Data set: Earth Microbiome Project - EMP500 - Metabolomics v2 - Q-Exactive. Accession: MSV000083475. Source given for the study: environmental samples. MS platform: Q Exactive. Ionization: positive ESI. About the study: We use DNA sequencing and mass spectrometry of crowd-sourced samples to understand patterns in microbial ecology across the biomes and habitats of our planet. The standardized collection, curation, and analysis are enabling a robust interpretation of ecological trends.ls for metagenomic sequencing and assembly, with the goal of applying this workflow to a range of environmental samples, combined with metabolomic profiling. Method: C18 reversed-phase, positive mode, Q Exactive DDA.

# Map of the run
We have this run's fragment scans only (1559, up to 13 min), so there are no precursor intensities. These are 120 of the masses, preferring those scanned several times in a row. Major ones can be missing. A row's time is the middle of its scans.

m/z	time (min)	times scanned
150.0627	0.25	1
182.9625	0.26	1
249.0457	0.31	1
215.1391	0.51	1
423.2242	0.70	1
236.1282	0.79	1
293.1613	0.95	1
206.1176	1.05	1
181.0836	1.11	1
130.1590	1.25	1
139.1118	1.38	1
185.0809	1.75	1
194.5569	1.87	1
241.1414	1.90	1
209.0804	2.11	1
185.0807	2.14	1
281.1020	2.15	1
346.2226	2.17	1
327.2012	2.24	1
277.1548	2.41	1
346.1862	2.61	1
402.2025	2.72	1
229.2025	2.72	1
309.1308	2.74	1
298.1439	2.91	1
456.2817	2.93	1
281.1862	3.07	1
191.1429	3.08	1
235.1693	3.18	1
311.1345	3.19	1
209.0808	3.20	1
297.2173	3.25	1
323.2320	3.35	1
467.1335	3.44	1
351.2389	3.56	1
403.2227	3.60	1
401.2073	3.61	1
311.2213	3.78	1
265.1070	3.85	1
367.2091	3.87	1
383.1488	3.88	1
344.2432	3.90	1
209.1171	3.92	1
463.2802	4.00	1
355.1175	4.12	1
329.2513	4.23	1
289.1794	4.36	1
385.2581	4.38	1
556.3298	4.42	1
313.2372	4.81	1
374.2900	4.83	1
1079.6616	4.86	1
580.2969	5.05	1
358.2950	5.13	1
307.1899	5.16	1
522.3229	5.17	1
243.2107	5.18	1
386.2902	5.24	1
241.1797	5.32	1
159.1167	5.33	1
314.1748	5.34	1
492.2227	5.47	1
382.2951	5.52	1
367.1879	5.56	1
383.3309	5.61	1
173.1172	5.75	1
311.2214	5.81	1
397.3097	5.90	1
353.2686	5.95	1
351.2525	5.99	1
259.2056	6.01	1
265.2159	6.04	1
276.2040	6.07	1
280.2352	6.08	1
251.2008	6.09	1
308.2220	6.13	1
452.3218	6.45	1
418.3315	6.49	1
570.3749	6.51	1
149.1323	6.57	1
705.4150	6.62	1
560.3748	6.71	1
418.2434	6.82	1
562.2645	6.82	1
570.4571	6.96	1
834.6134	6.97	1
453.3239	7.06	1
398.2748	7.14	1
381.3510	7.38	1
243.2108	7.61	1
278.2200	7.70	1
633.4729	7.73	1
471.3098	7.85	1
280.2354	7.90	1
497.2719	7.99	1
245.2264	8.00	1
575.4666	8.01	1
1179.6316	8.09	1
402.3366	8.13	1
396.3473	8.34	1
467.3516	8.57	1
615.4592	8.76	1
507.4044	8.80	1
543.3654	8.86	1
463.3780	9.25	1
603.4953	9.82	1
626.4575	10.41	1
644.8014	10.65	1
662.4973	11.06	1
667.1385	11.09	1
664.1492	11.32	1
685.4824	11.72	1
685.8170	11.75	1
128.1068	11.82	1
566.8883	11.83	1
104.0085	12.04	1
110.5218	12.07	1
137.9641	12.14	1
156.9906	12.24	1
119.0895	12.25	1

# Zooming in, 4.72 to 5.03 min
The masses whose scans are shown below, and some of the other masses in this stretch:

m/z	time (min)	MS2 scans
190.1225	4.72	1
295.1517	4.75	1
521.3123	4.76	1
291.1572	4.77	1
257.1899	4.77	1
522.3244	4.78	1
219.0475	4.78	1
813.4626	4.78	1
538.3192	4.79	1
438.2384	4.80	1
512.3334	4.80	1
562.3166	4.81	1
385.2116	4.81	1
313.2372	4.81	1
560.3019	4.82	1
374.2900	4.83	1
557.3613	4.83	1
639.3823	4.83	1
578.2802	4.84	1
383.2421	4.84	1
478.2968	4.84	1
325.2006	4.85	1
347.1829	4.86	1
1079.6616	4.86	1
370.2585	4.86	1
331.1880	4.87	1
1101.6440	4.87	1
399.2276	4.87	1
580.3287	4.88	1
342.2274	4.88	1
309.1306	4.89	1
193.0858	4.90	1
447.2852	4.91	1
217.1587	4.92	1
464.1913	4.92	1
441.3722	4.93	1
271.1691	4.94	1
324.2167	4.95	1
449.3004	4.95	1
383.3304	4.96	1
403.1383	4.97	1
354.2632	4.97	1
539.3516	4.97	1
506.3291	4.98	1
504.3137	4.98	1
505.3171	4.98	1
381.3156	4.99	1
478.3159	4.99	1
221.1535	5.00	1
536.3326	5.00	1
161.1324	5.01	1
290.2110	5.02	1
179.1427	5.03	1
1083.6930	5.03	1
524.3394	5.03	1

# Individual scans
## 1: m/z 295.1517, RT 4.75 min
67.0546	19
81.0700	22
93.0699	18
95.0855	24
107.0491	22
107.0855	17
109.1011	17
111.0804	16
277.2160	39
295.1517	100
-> Assigned ions: 107.0855 C8H11+, 107.0491 C7H7O+, 95.0855 C7H11+, 93.0699 C7H9+, 81.0700 C6H9+, 67.0546 C5H7+. Ion formula probably C14H24NaO5+.

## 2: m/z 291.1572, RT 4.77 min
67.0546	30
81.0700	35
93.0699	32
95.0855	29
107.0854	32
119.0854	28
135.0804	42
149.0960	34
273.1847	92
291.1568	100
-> Ion formula probably C15H24NaO4+. This scan alone may not settle the call.

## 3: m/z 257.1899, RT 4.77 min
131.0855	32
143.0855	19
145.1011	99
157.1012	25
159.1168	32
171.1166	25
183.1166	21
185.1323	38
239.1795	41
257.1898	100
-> Assigned ions: 239.1795 C18H23+, 185.1323 C14H17+, 159.1168 C12H15+, 157.1012 C12H13+, 145.1011 C11H13+, 131.0855 C10H11+. The ion is C18H25O+.

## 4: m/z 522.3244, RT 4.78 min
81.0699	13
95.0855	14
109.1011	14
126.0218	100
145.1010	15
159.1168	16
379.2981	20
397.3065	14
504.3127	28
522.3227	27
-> Fragment formulas: 159.1168 C12H15+, 145.1010 C11H13+, 126.0218 C2H8NO3S+, 95.0855 C7H11+. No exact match. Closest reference: (((7a,12b)-7,12-dihydroxy-24-oxocholan-24-yl)amino)ethanesulfonic acid, CC(CCC(=O)NCCS(=O)(=O)O)C1CCC2C3C(O)CC4CCCCC4(C)C3CC(O)C12C ([M+H-2H2O]+ 464.2829), shifted by +58.0419 (+C3H6O). 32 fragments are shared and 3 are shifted. That gives C29H48NO5S+. The formula is firmer than the structure.

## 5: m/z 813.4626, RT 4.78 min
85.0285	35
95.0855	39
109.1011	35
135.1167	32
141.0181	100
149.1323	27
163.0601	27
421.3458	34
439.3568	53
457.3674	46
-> Peaks explained: 457.3674 C30H49O3+, 439.3568 C30H47O2+, 141.0181 C6H5O4+. Tentatively Kudzusaponin SA1, CC1(C)CC2C3=CCC4C5(C)CCC(OC6OC(C(=O)O)C(O)C(O)C6OC6OC(CO)C(O)C(O)C6O)C(C)(CO)C5CCC4(C)C3(C)CCC2(C)C(O)C1O or a related isomer (C42H68O15, [M+H]+).

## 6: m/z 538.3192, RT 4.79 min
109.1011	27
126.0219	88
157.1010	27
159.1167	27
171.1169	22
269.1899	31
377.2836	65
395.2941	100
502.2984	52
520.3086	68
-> Fragments: 520.3086 C29H46NO5S+, 395.2941 C27H39O2+, 126.0219 C2H8NO3S+. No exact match. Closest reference: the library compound, CC(CCC(=O)NCCS(=O)(=O)O)C1CCC2C3C=CC4CC(=O)CCC4(C)C3CC(O)C12C ([M+H]+ 496.2727), shifted by +42.0470 (+C3H6). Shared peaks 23, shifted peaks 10. Formula C29H47NO6S, [M+H]+. The scaffold is a hypothesis.

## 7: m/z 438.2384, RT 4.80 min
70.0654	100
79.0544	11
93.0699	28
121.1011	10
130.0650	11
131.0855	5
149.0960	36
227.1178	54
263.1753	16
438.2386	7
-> Fragment formulas: 227.1178 C14H15N2O+, 70.0654 C4H8N+. Ion formula probably C25H32N3O4+.

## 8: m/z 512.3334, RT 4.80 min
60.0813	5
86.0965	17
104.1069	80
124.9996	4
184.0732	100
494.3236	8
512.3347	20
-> Assigned ions: 494.3236 C24H49NO7P+, 184.0732 C5H15NO4P+, 104.1069 C5H14NO+, 86.0965 C5H12N+, 60.0813 C3H10N+. Tentatively the lipid LPC 16:0;O (C24H50NO8P, [M+H]+).

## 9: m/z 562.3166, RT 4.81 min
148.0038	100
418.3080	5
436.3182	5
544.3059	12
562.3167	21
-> Precursor loses H2O to 544.3059. Fragment formulas: 544.3059 C29H47NNaO5S+, 436.3182 C27H43NNaO2+. Ion C29H49NNaO6S+, likely [M+Na]+ of C29H49NO6S; structure open.

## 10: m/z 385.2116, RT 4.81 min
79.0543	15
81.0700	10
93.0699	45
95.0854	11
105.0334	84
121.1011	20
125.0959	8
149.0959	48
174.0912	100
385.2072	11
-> Fragment formulas: 174.0912 C11H12NO+, 149.0959 C10H13O+, 121.1011 C9H13+, 105.0334 C7H5O+, 93.0699 C7H9+, 79.0543 C6H7+. The ion is C22H29N2O4+.

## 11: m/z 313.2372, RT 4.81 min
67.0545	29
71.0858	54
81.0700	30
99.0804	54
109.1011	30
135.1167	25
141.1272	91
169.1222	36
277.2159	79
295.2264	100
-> Assigned ions: 295.2264 C18H31O3+, 277.2159 C18H29O2+. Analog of FA 18:2;O; mass difference +15.9949, +O. (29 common, 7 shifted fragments) That gives C18H32O4 ([M+H]+). The formula is firmer than the structure.

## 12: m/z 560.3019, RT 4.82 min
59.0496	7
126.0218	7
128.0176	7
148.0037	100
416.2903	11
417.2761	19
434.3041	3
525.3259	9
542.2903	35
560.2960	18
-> Elutes with scan 6, and together they fit one molecule, C29H47NO6S, as [M+H]+ there and [M+Na]+ here. So this ion is probably C29H47NNaO6S+.

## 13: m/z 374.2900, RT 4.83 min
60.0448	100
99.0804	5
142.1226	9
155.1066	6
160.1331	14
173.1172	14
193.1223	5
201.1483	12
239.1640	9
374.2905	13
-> Assigned ions: 173.1172 C9H17O3+, 160.1331 C8H18NO2+, 60.0448 C2H6NO+. The ion is C20H40NO5+.

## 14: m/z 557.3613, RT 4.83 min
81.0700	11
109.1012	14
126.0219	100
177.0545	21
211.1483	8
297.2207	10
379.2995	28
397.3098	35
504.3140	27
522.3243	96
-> Appears at about the same time as scan 9, and the two masses fit one molecule, C29H49NO6S, as [M+Na]+ there and [M+NH4]+ here. So this ion is probably C29H53N2O6S+.

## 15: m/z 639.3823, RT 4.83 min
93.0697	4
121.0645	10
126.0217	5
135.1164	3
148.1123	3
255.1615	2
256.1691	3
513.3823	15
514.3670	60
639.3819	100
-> By mass alone: 148.1123 C10H14N+, 135.1164 C10H15+, 121.0645 C8H9O+, 93.0697 C7H9+. No formula scored well. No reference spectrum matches.

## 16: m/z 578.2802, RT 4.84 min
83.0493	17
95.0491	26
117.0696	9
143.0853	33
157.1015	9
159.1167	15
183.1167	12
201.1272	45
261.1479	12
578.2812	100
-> Fragment formulas: 201.1272 C14H17O+, 143.0853 C11H11+, 95.0491 C6H7O+. The ion is C26H44NO13+.

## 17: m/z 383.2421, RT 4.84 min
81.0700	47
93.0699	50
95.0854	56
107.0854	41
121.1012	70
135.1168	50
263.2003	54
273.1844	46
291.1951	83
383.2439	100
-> By mass alone: 135.1168 C10H15+, 121.1012 C9H13+, 95.0854 C7H11+, 93.0699 C7H9+, 81.0700 C6H9+. No formula scored well. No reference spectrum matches.

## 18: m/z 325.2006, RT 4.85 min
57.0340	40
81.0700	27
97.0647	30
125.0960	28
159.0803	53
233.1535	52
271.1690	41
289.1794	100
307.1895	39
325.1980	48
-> Peaks explained: 307.1895 C18H27O4+, 289.1794 C18H25O3+, 271.1690 C18H23O2+, 159.0803 C11H11O+, 125.0960 C8H13O+, 97.0647 C6H9O+. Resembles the [M+H-H2O]+ spectrum of FA 18:2;O3 (m/z 311.2217); the precursor differs by +O -H2. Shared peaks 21, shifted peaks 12. That gives C18H29O5+. The scaffold is a hypothesis.

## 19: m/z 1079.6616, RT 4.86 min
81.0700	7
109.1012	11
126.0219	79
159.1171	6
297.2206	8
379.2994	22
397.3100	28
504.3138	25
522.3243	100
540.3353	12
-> Ion formula probably C58H99N2O12S2+. Another ion of the same compound would help confirm this.

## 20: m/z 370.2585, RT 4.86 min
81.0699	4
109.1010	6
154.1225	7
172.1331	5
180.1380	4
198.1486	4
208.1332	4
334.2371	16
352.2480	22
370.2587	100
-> Assigned ions: 352.2480 C20H34NO4+, 334.2371 C20H32NO3+. The ion is C20H36NO5+.

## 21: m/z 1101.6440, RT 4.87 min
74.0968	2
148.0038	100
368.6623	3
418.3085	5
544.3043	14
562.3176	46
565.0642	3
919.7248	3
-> Elutes with scan 9, and together they fit one molecule, C29H49NO6S, as [M+Na]+ there and [2M+Na]+ here. That would make the ion C58H98N2NaO12S2+.

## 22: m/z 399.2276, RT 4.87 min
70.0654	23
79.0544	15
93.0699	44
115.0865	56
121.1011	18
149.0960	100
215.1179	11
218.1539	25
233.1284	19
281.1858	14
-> Assigned ions: 149.0960 C10H13O+, 115.0865 C5H11N2O+, 93.0699 C7H9+. Ion C23H31N2O4+, likely [M+H]+ of C23H30N2O4; structure open.

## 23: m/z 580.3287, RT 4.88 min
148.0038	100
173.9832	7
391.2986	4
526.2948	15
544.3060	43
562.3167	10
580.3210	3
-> Fragments: 562.3167 C29H49NNaO6S+, 173.9832 C3H5NNaO4S+. Tentatively CC(CCCC(C)C1CCC2C3C(O)CC4CC(O)CCC4(C)C3CC(O)C12C)C(=O)NCCS(=O)(=O)O or a related isomer (C29H51NO7S, [M+Na]+). Likely class: Steroids and steroid derivatives.

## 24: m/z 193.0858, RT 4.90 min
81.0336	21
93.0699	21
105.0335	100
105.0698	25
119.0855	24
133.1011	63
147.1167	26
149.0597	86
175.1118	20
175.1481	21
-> Assigned ions: 149.0597 C9H9O2+, 105.0698 C8H9+, 105.0335 C7H5O+. The ion is C11H13O3+.

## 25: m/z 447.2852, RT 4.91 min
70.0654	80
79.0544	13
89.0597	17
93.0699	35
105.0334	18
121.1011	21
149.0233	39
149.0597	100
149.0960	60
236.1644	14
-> Assigned ions: 149.0960 C10H13O+, 149.0597 C9H9O2+, 149.0233 C8H5O3+, 121.1011 C9H13+, 93.0699 C7H9+, 70.0654 C4H8N+. The ion is C25H39N2O5+.

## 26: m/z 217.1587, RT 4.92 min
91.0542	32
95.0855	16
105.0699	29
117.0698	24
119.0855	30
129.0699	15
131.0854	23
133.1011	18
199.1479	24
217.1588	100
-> Peaks explained: 199.1479 C15H19+, 131.0854 C10H11+, 119.0855 C9H11+, 117.0698 C9H9+, 105.0699 C8H9+, 91.0542 C7H7+. The ion is C15H21O+.

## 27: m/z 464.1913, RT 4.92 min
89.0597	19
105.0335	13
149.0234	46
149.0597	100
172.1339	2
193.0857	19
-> Fragment formulas: 193.0857 C11H13O3+, 149.0597 C9H9O2+, 149.0234 C8H5O3+, 105.0335 C7H5O+, 89.0597 C4H9O2+. Ion C23H30NO9+, likely [M+NH4]+ of C23H26O9; structure open. Likely class: Benzene and substituted derivatives.
Candidates for C23H26O9 [M+NH4]+, with the chance of each:
  O=C(OCCOCCOC(=O)c1ccccc1C(=O)OCCOCCO)c1ccccc1 (in silico), p=0.23
  something else, p=0.77

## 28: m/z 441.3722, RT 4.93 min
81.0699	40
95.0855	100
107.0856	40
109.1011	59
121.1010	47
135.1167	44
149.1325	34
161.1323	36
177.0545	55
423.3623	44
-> Peaks explained: 121.1010 C9H13+, 109.1011 C8H13+, 95.0855 C7H11+. The ion is C30H49O2+.

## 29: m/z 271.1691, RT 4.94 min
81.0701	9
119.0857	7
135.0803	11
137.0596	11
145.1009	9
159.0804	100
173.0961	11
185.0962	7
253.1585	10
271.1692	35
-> Fragment formulas: 173.0961 C12H13O+, 159.0804 C11H11O+, 137.0596 C8H9O2+. The ion is C18H23O2+.

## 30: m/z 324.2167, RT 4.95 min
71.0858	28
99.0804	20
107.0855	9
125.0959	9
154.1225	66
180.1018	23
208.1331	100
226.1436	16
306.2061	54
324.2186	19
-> Peaks explained: 208.1331 C12H18NO2+, 154.1225 C9H16NO+. Ion C18H30NO4+, likely [M+H]+ of C18H29NO4; structure open.

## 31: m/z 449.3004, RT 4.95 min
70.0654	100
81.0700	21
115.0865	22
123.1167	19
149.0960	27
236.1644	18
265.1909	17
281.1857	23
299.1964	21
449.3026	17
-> Peaks explained: 299.1964 C15H27N2O4+, 281.1857 C15H25N2O3+, 149.0960 C10H13O+, 115.0865 C5H11N2O+, 81.0700 C6H9+, 70.0654 C4H8N+. The ion is C25H41N2O5+.

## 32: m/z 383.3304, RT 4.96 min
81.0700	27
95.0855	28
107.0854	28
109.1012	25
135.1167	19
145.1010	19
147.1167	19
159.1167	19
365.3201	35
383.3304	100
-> Assigned ions: 365.3201 C27H41+, 145.1010 C11H13+, 109.1012 C8H13+, 107.0854 C8H11+, 95.0855 C7H11+, 81.0700 C6H9+. The ion is C27H43O+. Likely class: Steroids and steroid derivatives.
Candidates, with the chance of each:
  CC(C)=CCCC(C)C1CCC2C3C(O)CC4CC(O)CCC4(C)C3CC(O)C12C as [M+H-2H2O]+, p=0.06
  7-dehydrodesmosterol, CC(C)=CCCC(C)C1CCC2C3=CC=C4CC(O)CCC4(C)C3CCC21C as [M+H]+, p=0.04
  something else, p=0.90

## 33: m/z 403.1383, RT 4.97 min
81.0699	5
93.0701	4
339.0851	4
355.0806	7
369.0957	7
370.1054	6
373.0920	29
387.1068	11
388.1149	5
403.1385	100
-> Fragment formulas: 387.1068 C20H19O8+, 373.0920 C19H17O8+. Ion C21H23O8+, likely [M+H]+ of C21H22O8; structure open. Likely class: Flavonoids.

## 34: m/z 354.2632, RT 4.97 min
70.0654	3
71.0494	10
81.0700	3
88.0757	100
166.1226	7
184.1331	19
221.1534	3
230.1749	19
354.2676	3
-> Assigned product ions: 230.1749 C12H24NO3+, 184.1331 C10H18NO2+, 88.0757 C4H10NO+. Ion C20H36NO4+, likely [M+H]+ of C20H35NO4; structure open.

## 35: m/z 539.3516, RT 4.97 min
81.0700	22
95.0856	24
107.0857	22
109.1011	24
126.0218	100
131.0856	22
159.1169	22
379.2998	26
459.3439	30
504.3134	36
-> Precursor loses H2O + NH3 to 504.3134. By mass alone: 159.1169 C12H15+, 131.0856 C10H11+, 109.1011 C8H13+, 95.0856 C7H11+, 81.0700 C6H9+. No formula scored well. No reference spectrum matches.

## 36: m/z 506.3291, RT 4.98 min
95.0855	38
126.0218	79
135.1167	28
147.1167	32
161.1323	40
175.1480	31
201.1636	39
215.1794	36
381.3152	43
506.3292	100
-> Assigned product ions: 201.1636 C15H21+, 161.1323 C12H17+, 126.0218 C2H8NO3S+. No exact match. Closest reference: Taurochenodeoxycholic acid, CC(CCC(=O)NCCS(=O)(=O)O)C1CCC2C3C(O)CC4CC(O)CCC4(C)C3CCC12C ([M+H-2H2O]+ 464.2829), shifted by +42.0470 (+C3H6). (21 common, 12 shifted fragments) Ion formula C29H48NO4S+. The scaffold is a hypothesis.

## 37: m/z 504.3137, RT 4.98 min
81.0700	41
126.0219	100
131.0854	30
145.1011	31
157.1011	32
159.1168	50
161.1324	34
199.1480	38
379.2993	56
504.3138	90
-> Fragment formulas: 379.2993 C27H39O+, 199.1480 C15H19+, 161.1324 C12H17+, 159.1168 C12H15+, 157.1011 C12H13+, 126.0219 C2H8NO3S+. Level 3: related to FA 22:6 amide of taurine, with +C5H8 (+68.0626 Da). (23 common, 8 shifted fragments) Formula C29H45NO4S, [M+H]+. The link is tentative.

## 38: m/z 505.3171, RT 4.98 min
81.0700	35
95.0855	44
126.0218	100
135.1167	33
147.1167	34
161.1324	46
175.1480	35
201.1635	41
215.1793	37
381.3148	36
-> Ion formula probably C29H45O7+. Possibly formed in the source.

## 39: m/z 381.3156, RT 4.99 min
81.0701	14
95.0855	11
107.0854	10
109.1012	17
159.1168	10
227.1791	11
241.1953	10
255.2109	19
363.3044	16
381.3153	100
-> Peaks explained: 255.2109 C19H27+, 109.1012 C8H13+. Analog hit: 22R-hydroxycholesterol (LMST01010086) | CC(C)CCC(O)C(C)C1CCC2C3CC=C4CC(O)CCC4(C)C3CCC12C | [M+H-H2O]+ | delta -4.0313 | -H4. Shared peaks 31, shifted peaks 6. That gives C27H41O+. Treat the relationship as a lead only.

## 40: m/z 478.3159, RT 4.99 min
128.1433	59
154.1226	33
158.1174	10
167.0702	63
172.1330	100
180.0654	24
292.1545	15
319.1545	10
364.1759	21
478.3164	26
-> Ion formula probably C27H44NO6+. This scan alone may not settle the call.

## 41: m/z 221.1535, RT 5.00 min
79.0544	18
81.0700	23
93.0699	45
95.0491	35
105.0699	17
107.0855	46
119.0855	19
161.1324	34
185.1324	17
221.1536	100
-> Fragments: 107.0855 C8H11+, 95.0491 C6H7O+, 93.0699 C7H9+. The ion is C14H21O2+.

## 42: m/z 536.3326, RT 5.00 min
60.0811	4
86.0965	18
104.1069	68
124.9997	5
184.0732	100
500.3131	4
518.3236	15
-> Tentatively the lipid LPC 18:2;O (C26H50NO8P, [M+H]+).

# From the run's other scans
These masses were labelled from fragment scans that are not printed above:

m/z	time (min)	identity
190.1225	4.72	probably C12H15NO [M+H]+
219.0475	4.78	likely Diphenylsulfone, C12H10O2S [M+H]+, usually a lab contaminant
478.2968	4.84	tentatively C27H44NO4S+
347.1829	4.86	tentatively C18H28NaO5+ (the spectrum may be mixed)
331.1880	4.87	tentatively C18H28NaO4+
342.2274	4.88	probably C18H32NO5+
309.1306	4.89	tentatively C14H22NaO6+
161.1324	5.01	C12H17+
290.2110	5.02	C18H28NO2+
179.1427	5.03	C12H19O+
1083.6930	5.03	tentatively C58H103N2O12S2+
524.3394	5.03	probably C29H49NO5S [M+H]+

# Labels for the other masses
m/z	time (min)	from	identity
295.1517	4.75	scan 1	tentatively C14H24NaO5+
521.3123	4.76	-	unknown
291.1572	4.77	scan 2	tentatively C15H24NaO4+
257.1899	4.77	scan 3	C18H25O+
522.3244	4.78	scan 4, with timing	probably [M+H-H2O]+ of the molecule that gives 557.3613 (C29H49NO6S)
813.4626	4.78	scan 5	tentatively Kudzusaponin SA1 or an isomer, C42H68O15 [M+H]+
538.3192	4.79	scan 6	probably C29H47NO6S [M+H]+
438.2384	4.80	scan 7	tentatively C25H32N3O4+
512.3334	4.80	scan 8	tentatively LPC 16:0;O, C24H50NO8P [M+H]+
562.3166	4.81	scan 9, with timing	probably [M+Na]+ of the molecule that gives 557.3613 (C29H49NO6S)
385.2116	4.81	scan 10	C22H29N2O4+
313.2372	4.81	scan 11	probably C18H32O4 [M+H]+
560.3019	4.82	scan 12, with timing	probably [M+Na]+ of the molecule that gives 538.3192 (C29H47NO6S)
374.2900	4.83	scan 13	C20H40NO5+
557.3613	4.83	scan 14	probably C29H49NO6S [M+NH4]+
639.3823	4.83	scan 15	unknown
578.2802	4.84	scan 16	C26H44NO13+
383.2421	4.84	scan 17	unknown
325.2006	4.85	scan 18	C18H29O5+
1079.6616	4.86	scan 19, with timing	probably [2M+H]+ of the molecule that gives 557.3613 (C29H49NO6S)
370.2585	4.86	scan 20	C20H36NO5+
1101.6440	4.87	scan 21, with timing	probably [2M+Na]+ of the molecule that gives 557.3613 (C29H49NO6S)
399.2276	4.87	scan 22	probably C23H30N2O4 [M+H]+
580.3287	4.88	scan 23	tentatively CC(CCCC(C)C1CCC2C3C(O)CC4CC(O)CCC4(C)C3CC(O)C12C)C(=O)NCCS(=O)(=O)O or an isomer, C29H51NO7S [M+Na]+
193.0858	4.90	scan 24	C11H13O3+
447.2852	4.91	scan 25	C25H39N2O5+
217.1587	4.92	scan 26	C15H21O+
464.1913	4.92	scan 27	probably C23H26O9 [M+NH4]+
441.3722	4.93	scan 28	C30H49O2+
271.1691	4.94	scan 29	C18H23O2+
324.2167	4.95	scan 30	probably C18H29NO4 [M+H]+
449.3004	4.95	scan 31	C25H41N2O5+
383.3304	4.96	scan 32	C27H43O+
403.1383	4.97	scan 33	probably C21H22O8 [M+H]+
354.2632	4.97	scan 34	probably C20H35NO4 [M+H]+
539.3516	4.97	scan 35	unknown
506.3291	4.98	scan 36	C29H48NO4S+
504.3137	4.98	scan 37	probably C29H45NO4S [M+H]+
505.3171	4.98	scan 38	tentatively C29H45O7+
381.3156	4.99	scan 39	C27H41O+
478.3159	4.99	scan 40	tentatively C27H44NO6+
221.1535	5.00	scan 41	C14H21O2+
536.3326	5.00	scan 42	tentatively LPC 18:2;O, C26H50NO8P [M+H]+

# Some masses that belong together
- At 4.79 min, 2 masses probably come from one molecule, C29H47NO6S: 538.3192 [M+H]+ and 560.3019 [M+Na]+.
- At 4.83 min, 5 masses probably come from one molecule, C29H49NO6S: 557.3613 [M+NH4]+, 562.3166 [M+Na]+, 522.3244 [M+H-H2O]+, 1079.6616 [2M+H]+ and 1101.6440 [2M+Na]+.